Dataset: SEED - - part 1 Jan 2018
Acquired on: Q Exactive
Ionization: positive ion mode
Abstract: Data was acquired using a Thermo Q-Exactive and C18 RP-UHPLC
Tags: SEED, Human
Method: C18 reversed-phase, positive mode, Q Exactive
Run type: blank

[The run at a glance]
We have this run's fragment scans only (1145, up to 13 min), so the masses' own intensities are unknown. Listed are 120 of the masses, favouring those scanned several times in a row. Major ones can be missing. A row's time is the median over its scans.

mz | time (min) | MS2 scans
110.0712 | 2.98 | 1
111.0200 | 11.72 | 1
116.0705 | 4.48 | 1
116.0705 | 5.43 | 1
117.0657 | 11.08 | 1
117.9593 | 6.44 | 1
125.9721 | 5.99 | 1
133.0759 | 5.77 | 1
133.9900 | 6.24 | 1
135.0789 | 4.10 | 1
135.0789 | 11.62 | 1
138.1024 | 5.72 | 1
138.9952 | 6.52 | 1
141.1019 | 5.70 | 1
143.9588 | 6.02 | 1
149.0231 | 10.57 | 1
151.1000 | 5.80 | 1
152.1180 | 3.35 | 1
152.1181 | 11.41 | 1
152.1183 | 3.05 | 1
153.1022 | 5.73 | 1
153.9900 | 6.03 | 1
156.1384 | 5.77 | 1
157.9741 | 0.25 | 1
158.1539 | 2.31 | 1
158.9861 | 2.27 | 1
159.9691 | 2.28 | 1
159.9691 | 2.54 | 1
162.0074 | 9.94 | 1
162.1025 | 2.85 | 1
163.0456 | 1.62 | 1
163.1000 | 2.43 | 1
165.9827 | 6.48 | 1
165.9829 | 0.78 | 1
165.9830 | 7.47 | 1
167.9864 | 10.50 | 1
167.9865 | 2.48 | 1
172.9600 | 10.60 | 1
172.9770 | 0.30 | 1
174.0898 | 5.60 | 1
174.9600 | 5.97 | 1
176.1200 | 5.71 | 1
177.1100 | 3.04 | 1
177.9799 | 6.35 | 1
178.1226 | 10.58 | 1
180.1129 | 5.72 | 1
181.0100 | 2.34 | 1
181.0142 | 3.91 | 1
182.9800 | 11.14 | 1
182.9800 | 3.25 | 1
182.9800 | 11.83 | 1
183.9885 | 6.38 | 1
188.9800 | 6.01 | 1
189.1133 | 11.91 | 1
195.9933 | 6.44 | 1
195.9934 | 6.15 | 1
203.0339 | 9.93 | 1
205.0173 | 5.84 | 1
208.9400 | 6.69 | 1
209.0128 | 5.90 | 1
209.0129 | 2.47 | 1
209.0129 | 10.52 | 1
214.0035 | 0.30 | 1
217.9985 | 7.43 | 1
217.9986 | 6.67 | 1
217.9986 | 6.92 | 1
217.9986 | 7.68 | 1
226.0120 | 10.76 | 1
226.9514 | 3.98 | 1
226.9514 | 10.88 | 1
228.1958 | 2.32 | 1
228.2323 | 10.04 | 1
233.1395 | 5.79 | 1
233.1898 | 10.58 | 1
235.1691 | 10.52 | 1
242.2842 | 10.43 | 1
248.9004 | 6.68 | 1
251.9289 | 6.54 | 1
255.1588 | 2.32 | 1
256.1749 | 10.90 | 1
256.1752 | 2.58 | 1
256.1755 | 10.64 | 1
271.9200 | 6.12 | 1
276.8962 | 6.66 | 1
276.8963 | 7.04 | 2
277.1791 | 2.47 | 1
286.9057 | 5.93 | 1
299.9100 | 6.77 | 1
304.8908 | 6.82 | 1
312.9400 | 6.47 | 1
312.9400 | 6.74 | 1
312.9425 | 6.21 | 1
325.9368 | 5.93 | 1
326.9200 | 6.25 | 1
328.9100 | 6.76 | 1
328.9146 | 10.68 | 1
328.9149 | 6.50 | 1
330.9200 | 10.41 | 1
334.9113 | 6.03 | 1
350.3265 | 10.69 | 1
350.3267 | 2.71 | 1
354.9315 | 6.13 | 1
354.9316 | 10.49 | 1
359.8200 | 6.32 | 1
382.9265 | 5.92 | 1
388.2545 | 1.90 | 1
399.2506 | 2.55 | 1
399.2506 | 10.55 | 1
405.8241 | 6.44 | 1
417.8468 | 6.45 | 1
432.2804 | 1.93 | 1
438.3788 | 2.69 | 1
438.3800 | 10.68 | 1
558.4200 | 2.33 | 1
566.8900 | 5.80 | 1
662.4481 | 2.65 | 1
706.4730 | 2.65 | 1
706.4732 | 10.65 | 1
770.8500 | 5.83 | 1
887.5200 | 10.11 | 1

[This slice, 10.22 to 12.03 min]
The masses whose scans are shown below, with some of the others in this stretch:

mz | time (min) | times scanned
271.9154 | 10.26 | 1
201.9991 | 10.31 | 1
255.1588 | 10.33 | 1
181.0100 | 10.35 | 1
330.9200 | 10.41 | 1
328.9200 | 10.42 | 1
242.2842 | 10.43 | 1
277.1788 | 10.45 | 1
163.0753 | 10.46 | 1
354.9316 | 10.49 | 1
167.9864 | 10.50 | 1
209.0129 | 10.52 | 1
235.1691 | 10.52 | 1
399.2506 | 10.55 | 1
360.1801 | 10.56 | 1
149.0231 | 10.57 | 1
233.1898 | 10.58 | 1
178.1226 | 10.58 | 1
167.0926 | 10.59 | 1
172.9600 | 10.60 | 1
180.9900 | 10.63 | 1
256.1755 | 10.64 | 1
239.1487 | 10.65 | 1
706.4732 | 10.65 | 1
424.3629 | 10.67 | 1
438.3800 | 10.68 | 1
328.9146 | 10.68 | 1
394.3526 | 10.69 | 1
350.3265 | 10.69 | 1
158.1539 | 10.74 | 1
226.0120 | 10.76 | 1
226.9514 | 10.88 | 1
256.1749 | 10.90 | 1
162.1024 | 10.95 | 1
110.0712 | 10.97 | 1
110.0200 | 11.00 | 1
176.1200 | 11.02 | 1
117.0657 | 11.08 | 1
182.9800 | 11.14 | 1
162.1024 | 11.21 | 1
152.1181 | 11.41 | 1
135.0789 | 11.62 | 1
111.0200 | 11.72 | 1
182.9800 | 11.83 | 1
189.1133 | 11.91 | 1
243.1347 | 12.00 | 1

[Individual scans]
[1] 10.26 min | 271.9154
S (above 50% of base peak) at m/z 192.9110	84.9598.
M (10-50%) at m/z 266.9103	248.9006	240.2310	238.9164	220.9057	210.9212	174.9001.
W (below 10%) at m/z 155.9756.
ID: Likely inorganic or metal-containing ion. (p = 0.80)

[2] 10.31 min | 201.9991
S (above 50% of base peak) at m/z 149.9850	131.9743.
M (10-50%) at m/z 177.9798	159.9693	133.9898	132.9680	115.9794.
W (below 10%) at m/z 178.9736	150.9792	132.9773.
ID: Likely inorganic or metal-containing ion. (p = 0.80)

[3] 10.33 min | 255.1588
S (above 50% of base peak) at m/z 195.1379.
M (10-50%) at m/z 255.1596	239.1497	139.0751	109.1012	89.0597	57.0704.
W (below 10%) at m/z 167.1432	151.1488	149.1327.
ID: Likely formula C14H22O4 ([M+H]+, ion C14H23O4+). (p = 0.87).
Annotated peaks:
  255.1596: C14H23O4+ (precursor)
  195.1379: C12H19O2+ (C2H4O2 lost)
  167.1432: C11H19O+ (C3H4O3 lost)
  151.1488: C11H19+ (C3H4O4 lost)
  149.1327: C11H17+ (C3H6O4 lost)
  139.0751: C8H11O2+ (C6H12O2 lost)
  109.1012: C8H13+ (C6H10O4 lost)
  57.0704: C4H9+ (C10H14O4 lost)

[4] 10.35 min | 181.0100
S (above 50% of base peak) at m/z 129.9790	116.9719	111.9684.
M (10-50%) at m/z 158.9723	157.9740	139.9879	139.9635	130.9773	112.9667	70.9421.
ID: Likely inorganic or metal-containing ion. (p = 0.80)

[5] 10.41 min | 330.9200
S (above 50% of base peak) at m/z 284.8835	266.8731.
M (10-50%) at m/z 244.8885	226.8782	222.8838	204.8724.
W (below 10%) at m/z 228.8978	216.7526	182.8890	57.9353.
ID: Likely inorganic or metal-containing ion. (p = 0.80)

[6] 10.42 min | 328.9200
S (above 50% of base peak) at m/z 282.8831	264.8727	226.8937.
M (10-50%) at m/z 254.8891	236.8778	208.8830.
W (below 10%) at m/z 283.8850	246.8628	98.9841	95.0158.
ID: Likely inorganic or metal-containing ion. (p = 0.80)

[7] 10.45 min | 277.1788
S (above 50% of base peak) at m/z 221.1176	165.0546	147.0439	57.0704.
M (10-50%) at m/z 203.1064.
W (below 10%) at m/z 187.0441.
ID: [M+H]+ of C17H24O3; a weak lead is 3,5-Di-tert-butyl-4-hydroxycinnamic acid, (E)-, CC(C)(C)c1cc(C=CC(=O)O)cc(C(C)(C)C)c1O or something close to it. (p = 0.52). Class: Cinnamic acids and derivatives.
Annotated peaks:
  221.1176: C13H17O3+ (C4H8 lost)
  203.1064: C13H15O2+ (C4H10O lost)
  165.0546: C9H9O3+ (C8H16 lost)
  147.0439: C9H7O2+ (C8H18O lost)
  57.0704: C4H9+
Ranked candidates for C17H24O3 [M+H]+:
  3,5-Di-tert-butyl-4-hydroxycinnamic acid, (E)-, CC(C)(C)c1cc(C=CC(=O)O)cc(C(C)(C)C)c1O: 0.44
  6,8-ditert-butyl-2-hydroxy-2,3-dihydrochromen-4-one, CC(C)(C)c1cc2c(c(C(C)(C)C)c1)OC(O)CC2=O: 0.04
  something else: 0.52

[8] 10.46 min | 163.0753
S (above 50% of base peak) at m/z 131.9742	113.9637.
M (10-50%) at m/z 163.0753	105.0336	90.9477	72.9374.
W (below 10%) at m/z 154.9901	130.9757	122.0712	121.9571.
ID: The ion is C10H11O2+. Some main peaks are unassigned, so the spectrum may be mixed.

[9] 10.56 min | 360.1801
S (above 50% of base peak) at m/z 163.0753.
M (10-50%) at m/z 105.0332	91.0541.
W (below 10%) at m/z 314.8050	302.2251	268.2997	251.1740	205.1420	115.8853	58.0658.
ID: The ion is C20H26NO5+. (p = 0.99).
Annotated peaks:
  163.0753: C10H11O2+ (C10H15NO3 lost)
  105.0332: C7H5O+
  91.0541: C7H7+

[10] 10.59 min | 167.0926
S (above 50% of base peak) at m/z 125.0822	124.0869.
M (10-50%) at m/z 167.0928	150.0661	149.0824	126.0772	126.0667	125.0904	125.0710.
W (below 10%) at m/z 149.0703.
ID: The ion is C7H11N4O+. (p = 0.99).
Annotated peaks:
  167.0928: C7H11N4O+ (precursor)
  150.0661: C7H8N3O+ (NH3 lost)
  149.0824: C7H9N4+ (H2O lost)
  126.0667: C5H8N3O+ (C2H3N lost)
  125.0822: C5H9N4+ (C2H2O lost)
  125.0710: C6H9N2O+ (CH2N2 lost)
  124.0869: C6H10N3+ (HNCO lost)

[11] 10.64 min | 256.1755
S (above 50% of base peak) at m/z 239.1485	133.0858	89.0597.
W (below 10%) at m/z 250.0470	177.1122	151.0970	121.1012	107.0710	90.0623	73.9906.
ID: [M+NH4]+ of C10H22O6; probably pentaethylene glycol, OCCOCCOCCOCCOCCO or a near isomer. (p = 0.75). Class: Organooxygen compounds.
Annotated peaks:
  239.1485: C10H23O6+ (NH3 lost)
  177.1122: C8H17O4+
  133.0858: C6H13O3+
  107.0710: C4H11O3+ (C6H15NO3 lost)
  89.0597: C4H9O2+
Ranked candidates for C10H22O6 [M+NH4]+:
  pentaethylene glycol, OCCOCCOCCOCCOCCO: 0.46
  something else: 0.54

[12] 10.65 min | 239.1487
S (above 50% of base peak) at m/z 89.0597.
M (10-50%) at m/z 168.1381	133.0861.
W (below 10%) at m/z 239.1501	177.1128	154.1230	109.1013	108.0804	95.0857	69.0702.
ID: Comes out with scan 11, and the two masses fit one molecule, C10H22O6, as [M+NH4]+ there and [M+H]+ here. The ion is then C10H23O6+.
Annotated peaks:
  239.1501: C10H23O6+ (precursor)
  177.1128: C8H17O4+ (C2H6O2 lost)
  133.0861: C6H13O3+ (C4H10O3 lost)
  109.1013: C8H13+
  89.0597: C4H9O2+ (C6H14O4 lost)
  69.0702: C5H9+

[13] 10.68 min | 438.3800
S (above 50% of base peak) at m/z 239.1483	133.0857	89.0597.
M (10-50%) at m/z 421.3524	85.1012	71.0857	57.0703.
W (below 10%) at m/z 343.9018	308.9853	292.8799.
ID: Likely formula C23H48O6 ([M+NH4]+, ion C23H52NO6+). (p = 0.97). Class: Organooxygen compounds.
Annotated peaks:
  421.3524: C23H49O6+ (NH3 lost)
  239.1483: C10H23O6+ (C13H29N lost)
  85.1012: C6H13+
  71.0857: C5H11+
  57.0703: C4H9+

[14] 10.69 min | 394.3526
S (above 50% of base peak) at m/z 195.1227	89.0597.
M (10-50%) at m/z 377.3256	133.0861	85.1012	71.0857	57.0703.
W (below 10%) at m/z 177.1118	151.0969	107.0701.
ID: Likely formula C21H44O5 ([M+NH4]+, ion C21H48NO5+). (p = 0.99). Class: Organooxygen compounds.
Annotated peaks:
  377.3256: C21H45O5+ (NH3 lost)
  195.1227: C8H19O5+ (C13H29N lost)
  151.0969: C6H15O4+
  107.0701: C4H11O3+
  85.1012: C6H13+
  71.0857: C5H11+
  57.0703: C4H9+

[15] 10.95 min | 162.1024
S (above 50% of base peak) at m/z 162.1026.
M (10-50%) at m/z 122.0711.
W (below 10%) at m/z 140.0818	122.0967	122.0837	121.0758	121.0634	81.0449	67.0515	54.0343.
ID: The ion is C9H12N3+. (p = 0.98).
Annotated peaks:
  162.1026: C9H12N3+ (precursor)
  122.0967: C8H12N+ (CN2 lost)
  122.0837: C7H10N2+•
  122.0711: C6H8N3+ (C3H4 lost)
  121.0758: C7H9N2+ (C2H3N lost)
  121.0634: C6H7N3+•
  81.0449: C4H5N2+ (C5H7N lost)
  54.0343: C3H4N+ (C6H8N2 lost)

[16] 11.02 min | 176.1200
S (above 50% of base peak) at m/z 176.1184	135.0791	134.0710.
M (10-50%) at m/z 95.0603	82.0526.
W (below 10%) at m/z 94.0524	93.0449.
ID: Likely formula C10H13N3 ([M+H]+, ion C10H14N3+). (p = 0.91).
Annotated peaks:
  176.1184: C10H14N3+ (precursor)
  135.0791: C7H9N3+•
  134.0710: C7H8N3+ (C3H6 lost)
  95.0603: C5H7N2+ (C5H7N lost)
  93.0449: C5H5N2+ (C5H9N lost)

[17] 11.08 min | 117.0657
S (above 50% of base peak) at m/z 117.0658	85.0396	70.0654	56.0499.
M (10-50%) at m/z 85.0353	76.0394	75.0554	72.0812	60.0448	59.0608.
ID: The ion is C4H9N2O2+. (p = 0.98).
Annotated peaks:
  117.0658: C4H9N2O2+ (precursor)
  85.0396: C3H5N2O+ (CH4O lost)
  76.0394: C2H6NO2+ (C2H3N lost)
  75.0554: C2H7N2O+ (C2H2O lost)
  60.0448: C2H6NO+ (C2H3NO lost)
  59.0608: C2H7N2+ (C2H2O2 lost)
  56.0499: C3H6N+ (CH3NO2 lost)

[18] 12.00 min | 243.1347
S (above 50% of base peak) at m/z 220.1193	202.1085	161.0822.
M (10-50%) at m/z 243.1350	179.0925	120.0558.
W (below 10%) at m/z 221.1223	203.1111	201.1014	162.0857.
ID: The ion is C12H15N6+. This ion alone may not settle the call. (p = 0.98).
Annotated peaks:
  243.1350: C12H15N6+ (precursor)
  202.1085: C10H12N5+ (C2H3N lost)
  161.0822: C8H9N4+ (C4H6N2 lost)
  120.0558: C6H6N3+ (C6H9N3 lost)

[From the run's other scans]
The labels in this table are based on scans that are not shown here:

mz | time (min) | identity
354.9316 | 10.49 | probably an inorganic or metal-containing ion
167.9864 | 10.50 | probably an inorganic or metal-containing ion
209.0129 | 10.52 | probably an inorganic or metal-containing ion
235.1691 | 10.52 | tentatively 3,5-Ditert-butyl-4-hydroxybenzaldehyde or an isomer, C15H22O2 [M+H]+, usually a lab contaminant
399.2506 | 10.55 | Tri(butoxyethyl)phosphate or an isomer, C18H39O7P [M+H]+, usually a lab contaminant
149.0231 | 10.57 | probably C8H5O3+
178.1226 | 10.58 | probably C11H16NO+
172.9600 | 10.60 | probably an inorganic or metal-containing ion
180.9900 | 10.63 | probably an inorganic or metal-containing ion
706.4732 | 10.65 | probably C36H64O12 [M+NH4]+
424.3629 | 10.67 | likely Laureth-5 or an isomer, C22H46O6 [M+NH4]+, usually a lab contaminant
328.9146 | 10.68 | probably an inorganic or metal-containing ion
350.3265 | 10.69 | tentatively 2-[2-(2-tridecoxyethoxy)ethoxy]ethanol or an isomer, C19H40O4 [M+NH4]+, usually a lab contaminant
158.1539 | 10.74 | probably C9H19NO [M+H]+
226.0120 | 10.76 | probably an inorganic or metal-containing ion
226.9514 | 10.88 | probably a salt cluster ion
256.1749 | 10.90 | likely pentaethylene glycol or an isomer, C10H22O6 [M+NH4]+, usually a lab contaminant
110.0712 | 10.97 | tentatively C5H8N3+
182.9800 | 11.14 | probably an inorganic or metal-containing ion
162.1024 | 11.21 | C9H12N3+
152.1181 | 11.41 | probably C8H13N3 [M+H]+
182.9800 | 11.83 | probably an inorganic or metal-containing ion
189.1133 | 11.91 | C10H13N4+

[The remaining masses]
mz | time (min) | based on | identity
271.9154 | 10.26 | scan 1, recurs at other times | probably an inorganic or metal-containing ion (perhaps background, or a peak's tail)
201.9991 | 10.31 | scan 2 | probably an inorganic or metal-containing ion
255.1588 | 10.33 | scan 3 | probably C14H22O4 [M+H]+
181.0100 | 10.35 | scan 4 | probably an inorganic or metal-containing ion
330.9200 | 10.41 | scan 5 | probably an inorganic or metal-containing ion
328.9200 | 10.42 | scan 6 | probably an inorganic or metal-containing ion
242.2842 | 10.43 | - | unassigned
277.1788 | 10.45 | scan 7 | tentatively 3,5-Di-tert-butyl-4-hydroxycinnamic acid, (E)- or an isomer, C17H24O3 [M+H]+, usually a lab contaminant
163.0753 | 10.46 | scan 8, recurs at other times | probably C10H11O2+ (the spectrum may be mixed) (perhaps background, or a peak's tail)
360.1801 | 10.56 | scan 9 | C20H26NO5+
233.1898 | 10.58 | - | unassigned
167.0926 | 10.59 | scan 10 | C7H11N4O+
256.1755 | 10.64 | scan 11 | likely pentaethylene glycol or an isomer, C10H22O6 [M+NH4]+, usually a lab contaminant
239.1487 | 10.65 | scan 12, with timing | probably [M+H]+ of the molecule that gives 256.1755 (likely pentaethylene glycol or an isomer), usually a lab contaminant
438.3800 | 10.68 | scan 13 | probably C23H48O6 [M+NH4]+
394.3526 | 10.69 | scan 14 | probably C21H44O5 [M+NH4]+
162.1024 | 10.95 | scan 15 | C9H12N3+
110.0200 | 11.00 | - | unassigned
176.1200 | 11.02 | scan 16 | probably C10H13N3 [M+H]+
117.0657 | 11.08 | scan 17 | C4H9N2O2+
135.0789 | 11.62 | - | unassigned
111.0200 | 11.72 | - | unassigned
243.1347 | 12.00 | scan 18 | probably C12H15N6+

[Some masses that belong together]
- At 10.64 min, 2 masses probably come from one molecule, likely pentaethylene glycol or an isomer (C10H22O6), usually a lab contaminant: 256.1755 [M+NH4]+ and 239.1487 [M+H]+.